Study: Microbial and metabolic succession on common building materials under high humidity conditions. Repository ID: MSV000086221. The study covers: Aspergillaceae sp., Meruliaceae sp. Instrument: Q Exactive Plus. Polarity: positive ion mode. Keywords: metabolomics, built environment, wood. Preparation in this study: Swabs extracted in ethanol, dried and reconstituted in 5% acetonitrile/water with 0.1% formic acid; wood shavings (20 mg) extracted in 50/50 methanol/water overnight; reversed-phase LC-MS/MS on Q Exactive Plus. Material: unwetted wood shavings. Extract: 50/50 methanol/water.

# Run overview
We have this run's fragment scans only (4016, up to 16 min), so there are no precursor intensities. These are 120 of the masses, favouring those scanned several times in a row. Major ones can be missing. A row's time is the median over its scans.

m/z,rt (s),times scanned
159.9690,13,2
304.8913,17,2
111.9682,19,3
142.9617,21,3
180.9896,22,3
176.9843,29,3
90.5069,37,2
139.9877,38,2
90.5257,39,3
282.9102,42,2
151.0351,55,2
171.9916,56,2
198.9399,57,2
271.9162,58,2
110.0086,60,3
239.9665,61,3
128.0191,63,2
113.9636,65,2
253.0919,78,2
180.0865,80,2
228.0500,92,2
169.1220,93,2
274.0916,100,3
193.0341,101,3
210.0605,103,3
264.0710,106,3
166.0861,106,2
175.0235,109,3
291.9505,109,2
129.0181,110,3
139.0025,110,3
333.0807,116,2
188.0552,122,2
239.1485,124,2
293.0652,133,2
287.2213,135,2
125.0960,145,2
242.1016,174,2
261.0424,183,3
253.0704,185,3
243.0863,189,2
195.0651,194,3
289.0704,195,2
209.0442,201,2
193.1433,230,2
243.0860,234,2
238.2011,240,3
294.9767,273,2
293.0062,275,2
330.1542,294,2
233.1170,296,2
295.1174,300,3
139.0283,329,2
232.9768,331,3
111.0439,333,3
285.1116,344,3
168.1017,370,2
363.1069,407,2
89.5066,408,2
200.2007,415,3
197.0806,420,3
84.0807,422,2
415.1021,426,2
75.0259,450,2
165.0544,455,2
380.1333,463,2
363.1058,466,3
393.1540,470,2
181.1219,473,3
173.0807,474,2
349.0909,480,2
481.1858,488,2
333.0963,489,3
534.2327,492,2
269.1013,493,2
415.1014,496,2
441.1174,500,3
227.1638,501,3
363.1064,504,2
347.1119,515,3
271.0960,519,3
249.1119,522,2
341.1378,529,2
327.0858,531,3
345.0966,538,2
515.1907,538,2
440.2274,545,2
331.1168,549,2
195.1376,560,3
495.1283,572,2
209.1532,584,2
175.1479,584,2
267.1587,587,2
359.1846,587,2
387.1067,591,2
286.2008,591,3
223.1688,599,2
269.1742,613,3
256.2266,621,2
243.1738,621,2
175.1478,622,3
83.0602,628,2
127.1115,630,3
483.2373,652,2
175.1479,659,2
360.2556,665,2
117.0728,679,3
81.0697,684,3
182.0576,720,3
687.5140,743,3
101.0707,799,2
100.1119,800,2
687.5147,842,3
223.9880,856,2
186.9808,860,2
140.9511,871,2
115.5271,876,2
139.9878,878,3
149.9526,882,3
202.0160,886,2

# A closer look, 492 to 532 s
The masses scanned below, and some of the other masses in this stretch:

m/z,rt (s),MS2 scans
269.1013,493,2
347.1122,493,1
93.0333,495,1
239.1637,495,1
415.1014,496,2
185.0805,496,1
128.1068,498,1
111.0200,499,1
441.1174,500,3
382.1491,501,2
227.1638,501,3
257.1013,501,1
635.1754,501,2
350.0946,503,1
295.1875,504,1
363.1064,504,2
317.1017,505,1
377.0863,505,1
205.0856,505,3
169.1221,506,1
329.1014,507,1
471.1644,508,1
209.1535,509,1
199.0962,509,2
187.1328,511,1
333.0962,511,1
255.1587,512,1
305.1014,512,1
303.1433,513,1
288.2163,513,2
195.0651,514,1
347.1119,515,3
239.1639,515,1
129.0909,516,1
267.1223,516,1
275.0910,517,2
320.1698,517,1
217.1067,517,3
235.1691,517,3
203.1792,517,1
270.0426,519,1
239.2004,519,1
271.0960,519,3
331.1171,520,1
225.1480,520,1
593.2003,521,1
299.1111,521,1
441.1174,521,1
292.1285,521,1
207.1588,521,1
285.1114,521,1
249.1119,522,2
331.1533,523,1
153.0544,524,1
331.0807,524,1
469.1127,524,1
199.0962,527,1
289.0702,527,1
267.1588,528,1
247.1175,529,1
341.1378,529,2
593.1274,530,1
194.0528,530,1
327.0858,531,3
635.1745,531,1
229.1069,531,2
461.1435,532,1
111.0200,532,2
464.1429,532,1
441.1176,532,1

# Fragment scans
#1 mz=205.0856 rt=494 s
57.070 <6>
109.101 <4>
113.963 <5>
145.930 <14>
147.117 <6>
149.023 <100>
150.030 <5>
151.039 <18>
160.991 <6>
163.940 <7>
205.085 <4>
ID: Ion formula C12H13O3+; adduct and structure open.
Annotated peaks:
- 205.085 = C12H13O3+ precursor
- 151.039 = C8H7O3+ (C4H6 lost)
- 149.023 = C8H5O3+ (C4H8 lost)
- 57.070 = C4H9+
Candidates for C12H14O4 [M+H-H2O]+, with the chance of each:
- Diethyl phthalate, CCOC(=O)c1ccccc1C(=O)OCC 0.22
- Monobutyl phthalate, CCCCOC(=O)c1ccccc1C(=O)O 0.11
- something else 0.67

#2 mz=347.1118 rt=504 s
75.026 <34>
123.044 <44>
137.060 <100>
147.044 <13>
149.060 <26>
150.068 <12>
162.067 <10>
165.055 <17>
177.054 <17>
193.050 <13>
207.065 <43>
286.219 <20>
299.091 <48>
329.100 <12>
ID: Likely formula C18H18O7 ([M+H]+, ion C18H19O7+).
Annotated peaks:
- 299.091 = C17H15O5+ (CH4O2 lost)
- 207.065 = C11H11O4+
- 193.050 = C10H9O4+
- 177.054 = C10H9O3+
- 165.055 = C9H9O3+
- 162.067 = C10H10O2+•
- 150.068 = C9H10O2+•
- 149.060 = C9H9O2+
- 147.044 = C9H7O2+
- 137.060 = C8H9O2+
- 123.044 = C7H7O2+

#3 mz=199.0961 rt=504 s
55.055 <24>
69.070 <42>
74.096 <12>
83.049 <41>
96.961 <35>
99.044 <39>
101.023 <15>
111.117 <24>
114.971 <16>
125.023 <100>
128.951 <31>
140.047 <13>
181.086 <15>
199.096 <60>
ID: Likely formula C10H14O4 ([M+H]+, ion C10H15O4+).
Annotated peaks:
- 199.096 = C10H15O4+ precursor
- 181.086 = C10H13O3+ (H2O lost)
- 140.047 = C7H8O3+•
- 125.023 = C6H5O3+ (C4H10O lost)
- 111.117 = C8H15+ (C2O4 lost)
- 101.023 = C4H5O3+ (C6H10O lost)
- 99.044 = C5H7O2+
- 83.049 = C5H7O+
- 69.070 = C5H9+
- 55.055 = C4H7+

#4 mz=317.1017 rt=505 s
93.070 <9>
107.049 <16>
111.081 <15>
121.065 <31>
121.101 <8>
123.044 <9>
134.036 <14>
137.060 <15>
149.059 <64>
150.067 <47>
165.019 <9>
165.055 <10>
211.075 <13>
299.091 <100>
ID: Likely formula C17H16O6 ([M+H]+, ion C17H17O6+).
Annotated peaks:
- 299.091 = C17H15O5+ (H2O lost)
- 211.075 = C14H11O2+
- 165.055 = C9H9O3+
- 165.019 = C8H5O4+
- 150.067 = C9H10O2+•
- 149.059 = C9H9O2+
- 137.060 = C8H9O2+
- 134.036 = C8H6O2+•
- 123.044 = C7H7O2+
- 121.101 = C9H13+
- 121.065 = C8H9O+
- 111.081 = C7H11O+
- 107.049 = C7H7O+
- 93.070 = C7H9+
Candidates for C17H16O6 [M+H]+, with the chance of each:
- COc1cc(C2Oc3ccc(C=O)cc3OC2CO)ccc1O 0.17
- 7,3'-Dihydroxy-2',4'-dimethoxyisoflavone, COc1c(C2COc3cc(O)ccc3C2=O)ccc(CO)c1O 0.04
- something else 0.79

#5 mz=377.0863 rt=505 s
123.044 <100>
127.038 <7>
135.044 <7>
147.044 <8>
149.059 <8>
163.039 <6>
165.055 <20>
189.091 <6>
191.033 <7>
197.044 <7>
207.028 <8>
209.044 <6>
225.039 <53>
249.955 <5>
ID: Likely formula C18H16O9 ([M+H]+, ion C18H17O9+). Likely class: Flavonoids.
Annotated peaks:
- 225.039 = C10H9O6+
- 209.044 = C10H9O5+
- 207.028 = C10H7O5+
- 197.044 = C9H9O5+
- 191.033 = C10H7O4+
- 189.091 = C12H13O2+
- 165.055 = C9H9O3+
- 163.039 = C9H7O3+
- 149.059 = C9H9O2+
- 147.044 = C9H7O2+
- 135.044 = C8H7O2+
- 127.038 = C6H7O3+
- 123.044 = C7H7O2+

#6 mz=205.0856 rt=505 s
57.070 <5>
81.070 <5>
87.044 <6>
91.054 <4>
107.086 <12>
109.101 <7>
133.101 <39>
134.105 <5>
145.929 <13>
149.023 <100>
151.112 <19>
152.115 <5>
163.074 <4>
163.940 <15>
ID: Ion formula C12H13O3+; adduct and structure open.
Annotated peaks:
- 163.074 = C10H11O2+ (C2H2O lost)
- 149.023 = C8H5O3+ (C4H8 lost)
- 133.101 = C10H13+ (C2O3 lost)
- 107.086 = C8H11+ (C4H2O3 lost)
- 91.054 = C7H7+
- 87.044 = C4H7O2+
- 81.070 = C6H9+
- 57.070 = C4H9+

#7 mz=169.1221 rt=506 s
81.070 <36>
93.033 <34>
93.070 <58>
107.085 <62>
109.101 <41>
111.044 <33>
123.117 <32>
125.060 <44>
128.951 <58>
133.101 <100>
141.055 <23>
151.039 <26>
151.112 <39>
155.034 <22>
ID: Likely formula C10H16O2 ([M+H]+, ion C10H17O2+).
Annotated peaks:
- 151.112 = C10H15O+ (H2O lost)
- 133.101 = C10H13+ (2 H2O lost)
- 125.060 = C7H9O2+ (C3H8 lost)
- 123.117 = C9H15+ (CH2O2 lost)
- 111.044 = C6H7O2+ (C4H10 lost)
- 109.101 = C8H13+ (C2H4O2 lost)
- 107.085 = C8H11+ (C2H6O2 lost)
- 93.070 = C7H9+ (C3H8O2 lost)
- 81.070 = C6H9+ (C4H8O2 lost)

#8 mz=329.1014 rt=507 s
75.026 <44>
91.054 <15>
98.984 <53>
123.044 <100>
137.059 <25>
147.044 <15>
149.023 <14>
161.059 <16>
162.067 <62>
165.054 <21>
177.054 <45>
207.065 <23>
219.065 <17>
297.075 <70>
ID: Ion formula C18H17O6+; adduct and structure open.
Annotated peaks:
- 297.075 = C17H13O5+ (CH4O lost)
- 219.065 = C12H11O4+
- 207.065 = C11H11O4+
- 177.054 = C10H9O3+
- 165.054 = C9H9O3+
- 162.067 = C10H10O2+•
- 161.059 = C10H9O2+
- 149.023 = C8H5O3+
- 147.044 = C9H7O2+
- 137.059 = C8H9O2+
- 123.044 = C7H7O2+
- 91.054 = C7H7+

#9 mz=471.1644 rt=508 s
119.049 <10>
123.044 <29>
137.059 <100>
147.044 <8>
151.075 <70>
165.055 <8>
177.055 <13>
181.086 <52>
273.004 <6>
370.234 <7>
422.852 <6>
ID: Likely formula C25H26O9 ([M+H]+, ion C25H27O9+).
Annotated peaks:
- 181.086 = C10H13O3+
- 177.055 = C10H9O3+
- 151.075 = C9H11O2+
- 147.044 = C9H7O2+
- 137.059 = C8H9O2+
- 123.044 = C7H7O2+
- 119.049 = C8H7O+

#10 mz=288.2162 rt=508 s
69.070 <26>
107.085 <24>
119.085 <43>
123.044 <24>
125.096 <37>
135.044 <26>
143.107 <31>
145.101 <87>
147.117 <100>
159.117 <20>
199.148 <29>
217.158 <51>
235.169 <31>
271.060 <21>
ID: Likely formula C15H26O4 ([M+NH4]+, ion C15H30NO4+).
Annotated peaks:
- 235.169 = C15H23O2+ (2 H2O + NH3 lost)
- 217.158 = C15H21O+
- 199.148 = C15H19+
- 159.117 = C12H15+
- 147.117 = C11H15+
- 145.101 = C11H13+
- 143.107 = C8H15O2+
- 135.044 = C8H7O2+
- 125.096 = C8H13O+
- 123.044 = C7H7O2+
- 119.085 = C9H11+
- 107.085 = C8H11+
- 69.070 = C5H9+

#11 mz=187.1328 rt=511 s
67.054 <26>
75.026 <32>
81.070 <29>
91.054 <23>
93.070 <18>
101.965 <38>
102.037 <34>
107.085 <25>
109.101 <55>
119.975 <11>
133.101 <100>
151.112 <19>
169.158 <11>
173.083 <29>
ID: Likely formula C10H18O3 ([M+H]+, ion C10H19O3+).
Annotated peaks:
- 151.112 = C10H15O+ (2 H2O lost)
- 133.101 = C10H13+ (3 H2O lost)
- 109.101 = C8H13+ (C2H6O3 lost)
- 107.085 = C8H11+
- 93.070 = C7H9+
- 91.054 = C7H7+
- 81.070 = C6H9+
- 67.054 = C5H7+

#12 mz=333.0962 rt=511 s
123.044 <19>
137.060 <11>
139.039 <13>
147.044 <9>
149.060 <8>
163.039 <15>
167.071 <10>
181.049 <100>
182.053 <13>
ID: Likely formula C17H16O7 ([M+H]+, ion C17H17O7+).
Annotated peaks:
- 181.049 = C9H9O4+
- 167.071 = C9H11O3+
- 163.039 = C9H7O3+
- 149.060 = C9H9O2+
- 147.044 = C9H7O2+
- 139.039 = C7H7O3+
- 137.060 = C8H9O2+
- 123.044 = C7H7O2+

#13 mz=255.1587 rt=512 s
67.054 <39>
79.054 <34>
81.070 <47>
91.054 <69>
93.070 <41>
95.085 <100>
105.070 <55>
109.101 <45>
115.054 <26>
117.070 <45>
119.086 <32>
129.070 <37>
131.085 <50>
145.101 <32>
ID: Likely formula C14H22O4 ([M+H]+, ion C14H23O4+).
Annotated peaks:
- 145.101 = C11H13+
- 131.085 = C10H11+
- 129.070 = C10H9+
- 119.086 = C9H11+
- 117.070 = C9H9+
- 115.054 = C9H7+
- 109.101 = C8H13+
- 105.070 = C8H9+
- 95.085 = C7H11+
- 93.070 = C7H9+
- 91.054 = C7H7+
- 81.070 = C6H9+
- 79.054 = C6H7+
- 67.054 = C5H7+

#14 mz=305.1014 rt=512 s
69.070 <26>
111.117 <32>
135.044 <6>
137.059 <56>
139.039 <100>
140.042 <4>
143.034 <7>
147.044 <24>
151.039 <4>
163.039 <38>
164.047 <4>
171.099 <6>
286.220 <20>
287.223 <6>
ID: Likely formula C16H16O6 ([M+H]+, ion C16H17O6+). Likely class: Flavonoids.
Annotated peaks:
- 163.039 = C9H7O3+
- 151.039 = C8H7O3+
- 147.044 = C9H7O2+
- 143.034 = C6H7O4+
- 139.039 = C7H7O3+
- 137.059 = C8H9O2+
- 135.044 = C8H7O2+
- 69.070 = C5H9+
Candidates for C16H16O6 [M+H]+, with the chance of each:
- Symplocosidin, COc1cc(C2Oc3cc(O)cc(O)c3CC2O)ccc1O 0.11
- 4'-O-Methylcatechin, COc1ccc(C2Oc3cc(O)cc(O)c3CC2O)cc1O 0.11
- something else 0.78

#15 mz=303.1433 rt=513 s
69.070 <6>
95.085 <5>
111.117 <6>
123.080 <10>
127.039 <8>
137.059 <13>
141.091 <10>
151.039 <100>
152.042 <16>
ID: Best ion formula, uncertain: C14H23O7+.
Annotated peaks:
- 151.039 = C8H7O3+
- 141.091 = C8H13O2+
- 137.059 = C8H9O2+
- 127.039 = C6H7O3+
- 123.080 = C8H11O+
- 111.117 = C8H15+
- 95.085 = C7H11+
- 69.070 = C5H9+

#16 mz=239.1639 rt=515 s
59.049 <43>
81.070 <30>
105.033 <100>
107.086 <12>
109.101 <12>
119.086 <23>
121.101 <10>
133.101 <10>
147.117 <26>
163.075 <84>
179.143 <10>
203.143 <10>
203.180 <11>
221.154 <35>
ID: Ion formula C14H23O3+; adduct and structure open.
Annotated peaks:
- 221.154 = C14H21O2+ (H2O lost)
- 203.143 = C14H19O+ (2 H2O lost)
- 179.143 = C12H19O+ (C2H4O2 lost)
- 147.117 = C11H15+ (C3H8O3 lost)
- 133.101 = C10H13+
- 121.101 = C9H13+
- 119.086 = C9H11+
- 109.101 = C8H13+
- 107.086 = C8H11+
- 105.033 = C7H5O+
- 81.070 = C6H9+
- 59.049 = C3H7O+

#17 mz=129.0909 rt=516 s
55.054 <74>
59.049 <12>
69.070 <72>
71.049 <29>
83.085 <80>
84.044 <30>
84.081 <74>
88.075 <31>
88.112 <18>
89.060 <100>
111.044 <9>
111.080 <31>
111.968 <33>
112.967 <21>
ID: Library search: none. Formula: undetermined. Mass differences fit H2O to 111.080, CH2O2 to 83.085, C2H4O2 to 69.070. Fragments with one fitting formula: 111.080 C7H11O+, 89.060 C4H9O2+, 88.075 C4H10NO+, 84.081 C5H10N+, 84.044 C4H6NO+, 83.085 C6H11+, 71.049 C4H7O+, 69.070 C5H9+, 59.049 C3H7O+, 55.054 C4H7+.

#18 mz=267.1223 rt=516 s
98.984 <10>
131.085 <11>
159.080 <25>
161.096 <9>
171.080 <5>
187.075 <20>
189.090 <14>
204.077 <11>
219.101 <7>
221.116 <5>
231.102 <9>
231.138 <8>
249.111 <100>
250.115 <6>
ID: Ion formula C14H19O5+; adduct and structure open.
Annotated peaks:
- 249.111 = C14H17O4+ (H2O lost)
- 231.102 = C14H15O3+ (2 H2O lost)
- 221.116 = C13H17O3+ (CH2O2 lost)
- 219.101 = C13H15O3+ (CH4O2 lost)
- 204.077 = C12H12O3+•
- 189.090 = C12H13O2+ (C2H6O3 lost)
- 187.075 = C12H11O2+
- 171.080 = C12H11O+
- 161.096 = C11H13O+
- 159.080 = C11H11O+
- 131.085 = C10H11+

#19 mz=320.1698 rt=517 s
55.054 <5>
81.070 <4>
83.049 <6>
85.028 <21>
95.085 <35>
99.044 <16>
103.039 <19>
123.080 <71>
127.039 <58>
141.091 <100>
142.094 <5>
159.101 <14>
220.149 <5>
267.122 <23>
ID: Likely formula C14H22O7 ([M+NH4]+, ion C14H26NO7+).
Annotated peaks:
- 267.122 = C14H19O5+ (2 H2O + NH3 lost)
- 159.101 = C8H15O3+
- 141.091 = C8H13O2+
- 127.039 = C6H7O3+
- 123.080 = C8H11O+
- 103.039 = C4H7O3+
- 99.044 = C5H7O2+
- 95.085 = C7H11+
- 85.028 = C4H5O2+
- 83.049 = C5H7O+
- 81.070 = C6H9+
- 55.054 = C4H7+

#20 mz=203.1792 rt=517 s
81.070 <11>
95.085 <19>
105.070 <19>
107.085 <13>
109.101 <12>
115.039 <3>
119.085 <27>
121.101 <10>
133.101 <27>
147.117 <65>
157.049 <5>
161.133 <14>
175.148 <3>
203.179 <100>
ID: Ion formula C15H23+; adduct and structure open.
Annotated peaks:
- 203.179 = C15H23+ precursor
- 175.148 = C13H19+ (C2H4 lost)
- 161.133 = C12H17+ (C3H6 lost)
- 147.117 = C11H15+ (C4H8 lost)
- 133.101 = C10H13+ (C5H10 lost)
- 121.101 = C9H13+ (C6H10 lost)
- 119.085 = C9H11+ (C6H12 lost)
- 109.101 = C8H13+ (C7H10 lost)
- 107.085 = C8H11+ (C7H12 lost)
- 105.070 = C8H9+ (C7H14 lost)
- 95.085 = C7H11+
- 81.070 = C6H9+

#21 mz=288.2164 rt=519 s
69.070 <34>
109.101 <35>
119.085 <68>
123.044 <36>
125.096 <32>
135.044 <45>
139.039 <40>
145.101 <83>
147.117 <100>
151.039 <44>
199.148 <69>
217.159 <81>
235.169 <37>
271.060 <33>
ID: Likely formula C15H26O4 ([M+NH4]+, ion C15H30NO4+).
Annotated peaks:
- 235.169 = C15H23O2+ (2 H2O + NH3 lost)
- 217.159 = C15H21O+
- 199.148 = C15H19+
- 147.117 = C11H15+
- 145.101 = C11H13+
- 139.039 = C7H7O3+
- 135.044 = C8H7O2+
- 125.096 = C8H13O+
- 123.044 = C7H7O2+
- 119.085 = C9H11+
- 109.101 = C8H13+
- 69.070 = C5H9+

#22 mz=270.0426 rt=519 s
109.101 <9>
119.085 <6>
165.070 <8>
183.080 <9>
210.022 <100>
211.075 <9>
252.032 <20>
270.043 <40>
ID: Best ion formula, uncertain: C11H12NO5S+.
Annotated peaks:
- 270.043 = C11H12NO5S+ precursor
- 252.032 = C11H10NO4S+ (H2O lost)
- 210.022 = C9H8NO3S+ (C2H4O2 lost)
- 119.085 = C9H11+

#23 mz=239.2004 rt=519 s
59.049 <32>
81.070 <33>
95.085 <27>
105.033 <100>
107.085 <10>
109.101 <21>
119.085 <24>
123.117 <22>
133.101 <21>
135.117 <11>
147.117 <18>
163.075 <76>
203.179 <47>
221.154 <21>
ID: Likely formula C15H26O2 ([M+H]+, ion C15H27O2+).

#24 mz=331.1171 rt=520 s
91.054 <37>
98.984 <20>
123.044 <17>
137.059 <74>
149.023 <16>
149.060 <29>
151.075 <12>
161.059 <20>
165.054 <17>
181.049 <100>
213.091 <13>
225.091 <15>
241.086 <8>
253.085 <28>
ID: Likely formula C18H18O6 ([M+H]+, ion C18H19O6+).
Annotated peaks:
- 253.085 = C16H13O3+ (C2H6O3 lost)
- 241.086 = C15H13O3+ (C3H6O3 lost)
- 225.091 = C15H13O2+
- 213.091 = C14H13O2+
- 181.049 = C9H9O4+
- 165.054 = C9H9O3+
- 161.059 = C10H9O2+
- 151.075 = C9H11O2+
- 149.060 = C9H9O2+
- 149.023 = C8H5O3+
- 137.059 = C8H9O2+
- 123.044 = C7H7O2+
- 91.054 = C7H7+

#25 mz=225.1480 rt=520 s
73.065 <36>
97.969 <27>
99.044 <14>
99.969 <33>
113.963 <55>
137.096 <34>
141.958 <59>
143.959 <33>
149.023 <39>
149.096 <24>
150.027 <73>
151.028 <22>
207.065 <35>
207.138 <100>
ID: Likely formula C13H20O3 ([M+H]+, ion C13H21O3+). Some main peaks are unassigned, so the spectrum may be mixed.

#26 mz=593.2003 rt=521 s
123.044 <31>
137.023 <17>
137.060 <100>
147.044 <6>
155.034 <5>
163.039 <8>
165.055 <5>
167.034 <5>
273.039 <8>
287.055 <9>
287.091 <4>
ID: Ion formula C32H33O11+; adduct and structure open.
Annotated peaks:
- 287.091 = C16H15O5+
- 287.055 = C15H11O6+
- 273.039 = C14H9O6+
- 167.034 = C8H7O4+
- 165.055 = C9H9O3+
- 163.039 = C9H7O3+
- 155.034 = C7H7O4+
- 147.044 = C9H7O2+
- 137.060 = C8H9O2+
- 137.023 = C7H5O3+
- 123.044 = C7H7O2+

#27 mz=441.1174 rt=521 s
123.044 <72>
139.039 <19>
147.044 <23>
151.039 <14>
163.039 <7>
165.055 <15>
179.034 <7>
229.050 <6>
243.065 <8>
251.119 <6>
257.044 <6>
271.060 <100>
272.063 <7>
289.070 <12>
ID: Likely formula C23H20O9 ([M+H]+, ion C23H21O9+). Likely class: Flavonoids.
Annotated peaks:
- 289.070 = C15H13O6+
- 271.060 = C15H11O5+
- 257.044 = C14H9O5+
- 243.065 = C14H11O4+
- 229.050 = C13H9O4+
- 179.034 = C9H7O4+
- 165.055 = C9H9O3+
- 163.039 = C9H7O3+
- 151.039 = C8H7O3+
- 147.044 = C9H7O2+
- 139.039 = C7H7O3+
- 123.044 = C7H7O2+

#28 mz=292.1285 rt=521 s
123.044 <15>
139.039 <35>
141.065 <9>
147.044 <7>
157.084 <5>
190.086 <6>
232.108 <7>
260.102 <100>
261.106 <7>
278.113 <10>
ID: Likely formula C14H17N3O4 ([M+H]+, ion C14H18N3O4+).
Annotated peaks:
- 278.113 = C13H16N3O4+ (CH2 lost)
- 260.102 = C13H14N3O3+ (CH4O lost)
- 232.108 = C12H14N3O2+ (C2H4O2 lost)
- 190.086 = C11H12NO2+
- 147.044 = C9H7O2+
- 141.065 = C6H9N2O2+
- 139.039 = C7H7O3+
- 123.044 = C7H7O2+

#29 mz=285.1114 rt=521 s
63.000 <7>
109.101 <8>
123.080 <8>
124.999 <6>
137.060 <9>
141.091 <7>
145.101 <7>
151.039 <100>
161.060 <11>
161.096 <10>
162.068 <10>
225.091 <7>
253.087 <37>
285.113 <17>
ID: Ion formula C17H17O4+; adduct and structure open.
Annotated peaks:
- 285.113 = C17H17O4+ precursor
- 225.091 = C15H13O2+ (C2H4O2 lost)
- 162.068 = C10H10O2+•
- 161.096 = C11H13O+
- 161.060 = C10H9O2+
- 151.039 = C8H7O3+
- 145.101 = C11H13+
- 137.060 = C8H9O2+
- 123.080 = C8H11O+

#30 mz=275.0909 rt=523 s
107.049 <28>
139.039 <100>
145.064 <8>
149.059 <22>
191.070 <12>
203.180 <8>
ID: Tentative: Afzelechin (C15H14O5, [M+H]+), c1(O)cc(O)c2c(c1)OC(c1ccc(O)cc1)C(O)C2, or a close isomer.
Annotated peaks:
- 191.070 = C11H11O3+ (C4H4O2 lost)
- 149.059 = C9H9O2+
- 145.064 = C10H9O+
- 139.039 = C7H7O3+
- 107.049 = C7H7O+

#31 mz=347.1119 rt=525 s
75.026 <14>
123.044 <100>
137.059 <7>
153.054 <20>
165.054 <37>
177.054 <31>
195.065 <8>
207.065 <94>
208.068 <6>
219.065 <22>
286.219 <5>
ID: Likely formula C18H18O7 ([M+H]+, ion C18H19O7+).
Annotated peaks:
- 219.065 = C12H11O4+
- 207.065 = C11H11O4+
- 195.065 = C10H11O4+
- 177.054 = C10H9O3+
- 165.054 = C9H9O3+
- 153.054 = C8H9O3+
- 137.059 = C8H9O2+
- 123.044 = C7H7O2+

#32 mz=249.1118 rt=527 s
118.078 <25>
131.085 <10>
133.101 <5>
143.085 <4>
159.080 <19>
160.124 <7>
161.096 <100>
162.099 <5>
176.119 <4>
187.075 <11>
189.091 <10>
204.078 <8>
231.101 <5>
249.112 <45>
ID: Ion formula C14H17O4+; adduct and structure open.
Annotated peaks:
- 249.112 = C14H17O4+ precursor
- 231.101 = C14H15O3+ (H2O lost)
- 189.091 = C12H13O2+ (C2H4O2 lost)
- 187.075 = C12H11O2+ (C2H6O2 lost)
- 161.096 = C11H13O+ (C3H4O3 lost)
- 159.080 = C11H11O+ (C3H6O3 lost)
- 143.085 = C11H11+
- 133.101 = C10H13+
- 131.085 = C10H11+
- 118.078 = C9H10+•

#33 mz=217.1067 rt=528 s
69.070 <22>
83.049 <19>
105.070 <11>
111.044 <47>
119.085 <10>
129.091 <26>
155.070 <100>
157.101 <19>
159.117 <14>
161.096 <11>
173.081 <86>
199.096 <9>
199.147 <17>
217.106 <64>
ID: Ion formula C10H17O5+; adduct and structure open.
Annotated peaks:
- 217.106 = C10H17O5+ precursor
- 199.096 = C10H15O4+ (H2O lost)
- 173.081 = C8H13O4+ (C2H4O lost)
- 155.070 = C8H11O3+ (C2H6O2 lost)
- 129.091 = C7H13O2+ (C3H4O3 lost)
- 119.085 = C9H11+
- 111.044 = C6H7O2+
- 105.070 = C8H9+
- 83.049 = C5H7O+
- 69.070 = C5H9+

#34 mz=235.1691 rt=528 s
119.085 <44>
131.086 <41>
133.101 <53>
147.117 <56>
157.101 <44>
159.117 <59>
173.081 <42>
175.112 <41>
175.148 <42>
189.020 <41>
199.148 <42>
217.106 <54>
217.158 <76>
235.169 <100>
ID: Ion formula C15H23O2+; adduct and structure open.
Annotated peaks:
- 235.169 = C15H23O2+ precursor
- 217.158 = C15H21O+ (H2O lost)
- 199.148 = C15H19+ (2 H2O lost)
- 175.148 = C13H19+ (C2H4O2 lost)
- 175.112 = C12H15O+ (C3H8O lost)
- 159.117 = C12H15+ (C3H8O2 lost)
- 157.101 = C12H13+
- 147.117 = C11H15+ (C4H8O2 lost)
- 133.101 = C10H13+
- 131.086 = C10H11+
- 119.085 = C9H11+

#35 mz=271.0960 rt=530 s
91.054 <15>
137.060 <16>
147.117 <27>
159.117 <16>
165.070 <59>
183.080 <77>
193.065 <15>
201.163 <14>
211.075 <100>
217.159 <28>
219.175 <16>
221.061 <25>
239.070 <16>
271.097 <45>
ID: Ion formula C16H15O4+; adduct and structure open.
Annotated peaks:
- 271.097 = C16H15O4+ precursor
- 239.070 = C15H11O3+ (CH4O lost)
- 211.075 = C14H11O2+ (C2H4O2 lost)
- 193.065 = C14H9O+ (C2H6O3 lost)
- 183.080 = C13H11O+ (C3H4O3 lost)
- 165.070 = C13H9+
- 137.060 = C8H9O2+
- 91.054 = C7H7+

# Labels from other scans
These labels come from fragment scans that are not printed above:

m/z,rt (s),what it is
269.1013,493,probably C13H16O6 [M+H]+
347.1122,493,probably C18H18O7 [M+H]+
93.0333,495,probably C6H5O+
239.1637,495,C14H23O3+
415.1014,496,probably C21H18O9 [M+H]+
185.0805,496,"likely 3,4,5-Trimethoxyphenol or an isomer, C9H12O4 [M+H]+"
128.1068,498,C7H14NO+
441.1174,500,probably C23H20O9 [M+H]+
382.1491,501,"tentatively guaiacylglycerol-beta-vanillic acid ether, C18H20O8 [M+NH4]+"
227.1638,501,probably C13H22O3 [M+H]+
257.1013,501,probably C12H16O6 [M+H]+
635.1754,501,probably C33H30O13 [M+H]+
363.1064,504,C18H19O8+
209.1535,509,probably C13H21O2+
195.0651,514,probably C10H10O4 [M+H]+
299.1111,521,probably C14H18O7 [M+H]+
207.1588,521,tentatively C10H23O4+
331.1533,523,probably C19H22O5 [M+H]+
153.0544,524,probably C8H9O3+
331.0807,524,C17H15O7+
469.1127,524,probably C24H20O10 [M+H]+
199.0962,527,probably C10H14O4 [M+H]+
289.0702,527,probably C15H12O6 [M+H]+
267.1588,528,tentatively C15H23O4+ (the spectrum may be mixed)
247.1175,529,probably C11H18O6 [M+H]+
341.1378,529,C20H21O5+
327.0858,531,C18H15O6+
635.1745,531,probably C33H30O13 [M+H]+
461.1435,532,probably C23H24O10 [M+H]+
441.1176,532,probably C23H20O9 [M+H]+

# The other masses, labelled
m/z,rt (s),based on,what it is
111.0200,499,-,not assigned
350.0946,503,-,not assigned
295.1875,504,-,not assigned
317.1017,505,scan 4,probably C17H16O6 [M+H]+
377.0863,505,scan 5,probably C18H16O9 [M+H]+
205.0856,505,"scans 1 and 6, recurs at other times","C12H13O3+ (perhaps background, or a peak's tail)"
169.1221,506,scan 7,probably C10H16O2 [M+H]+
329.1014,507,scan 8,C18H17O6+
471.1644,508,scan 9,probably C25H26O9 [M+H]+
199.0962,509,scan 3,probably C10H14O4 [M+H]+
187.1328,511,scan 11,probably C10H18O3 [M+H]+
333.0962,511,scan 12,probably C17H16O7 [M+H]+
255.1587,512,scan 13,probably C14H22O4 [M+H]+
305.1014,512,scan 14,probably C16H16O6 [M+H]+
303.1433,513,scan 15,tentatively C14H23O7+
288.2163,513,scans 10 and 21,probably C15H26O4 [M+NH4]+
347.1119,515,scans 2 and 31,probably C18H18O7 [M+H]+
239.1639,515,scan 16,C14H23O3+
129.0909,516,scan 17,not assigned
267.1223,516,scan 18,C14H19O5+
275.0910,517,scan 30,"tentatively Afzelechin or an isomer, C15H14O5 [M+H]+"
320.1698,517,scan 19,probably C14H22O7 [M+NH4]+
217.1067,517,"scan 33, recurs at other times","C10H17O5+ (perhaps background, or a peak's tail)"
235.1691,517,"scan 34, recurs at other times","C15H23O2+ (perhaps background, or a peak's tail)"
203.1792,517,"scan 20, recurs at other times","C15H23+ (perhaps background, or a peak's tail)"
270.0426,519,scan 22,tentatively C11H12NO5S+
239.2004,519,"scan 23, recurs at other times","probably C15H26O2 [M+H]+ (perhaps background, or a peak's tail)"
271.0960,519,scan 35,C16H15O4+
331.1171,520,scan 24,probably C18H18O6 [M+H]+
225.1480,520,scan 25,probably C13H20O3 [M+H]+ (the spectrum may be mixed)
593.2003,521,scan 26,C32H33O11+
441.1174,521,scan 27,probably C23H20O9 [M+H]+
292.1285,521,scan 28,probably C14H17N3O4 [M+H]+
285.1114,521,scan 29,C17H17O4+
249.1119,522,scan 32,C14H17O4+
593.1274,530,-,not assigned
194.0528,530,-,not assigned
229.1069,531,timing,probably [M+H-H2O]+ of the molecule that gives 247.1175 (C11H18O6)
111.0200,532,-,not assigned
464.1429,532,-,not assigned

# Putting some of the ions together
- At 529 s, 2 masses probably come from one molecule, C11H18O6: 247.1175 [M+H]+ and 229.1069 [M+H-H2O]+.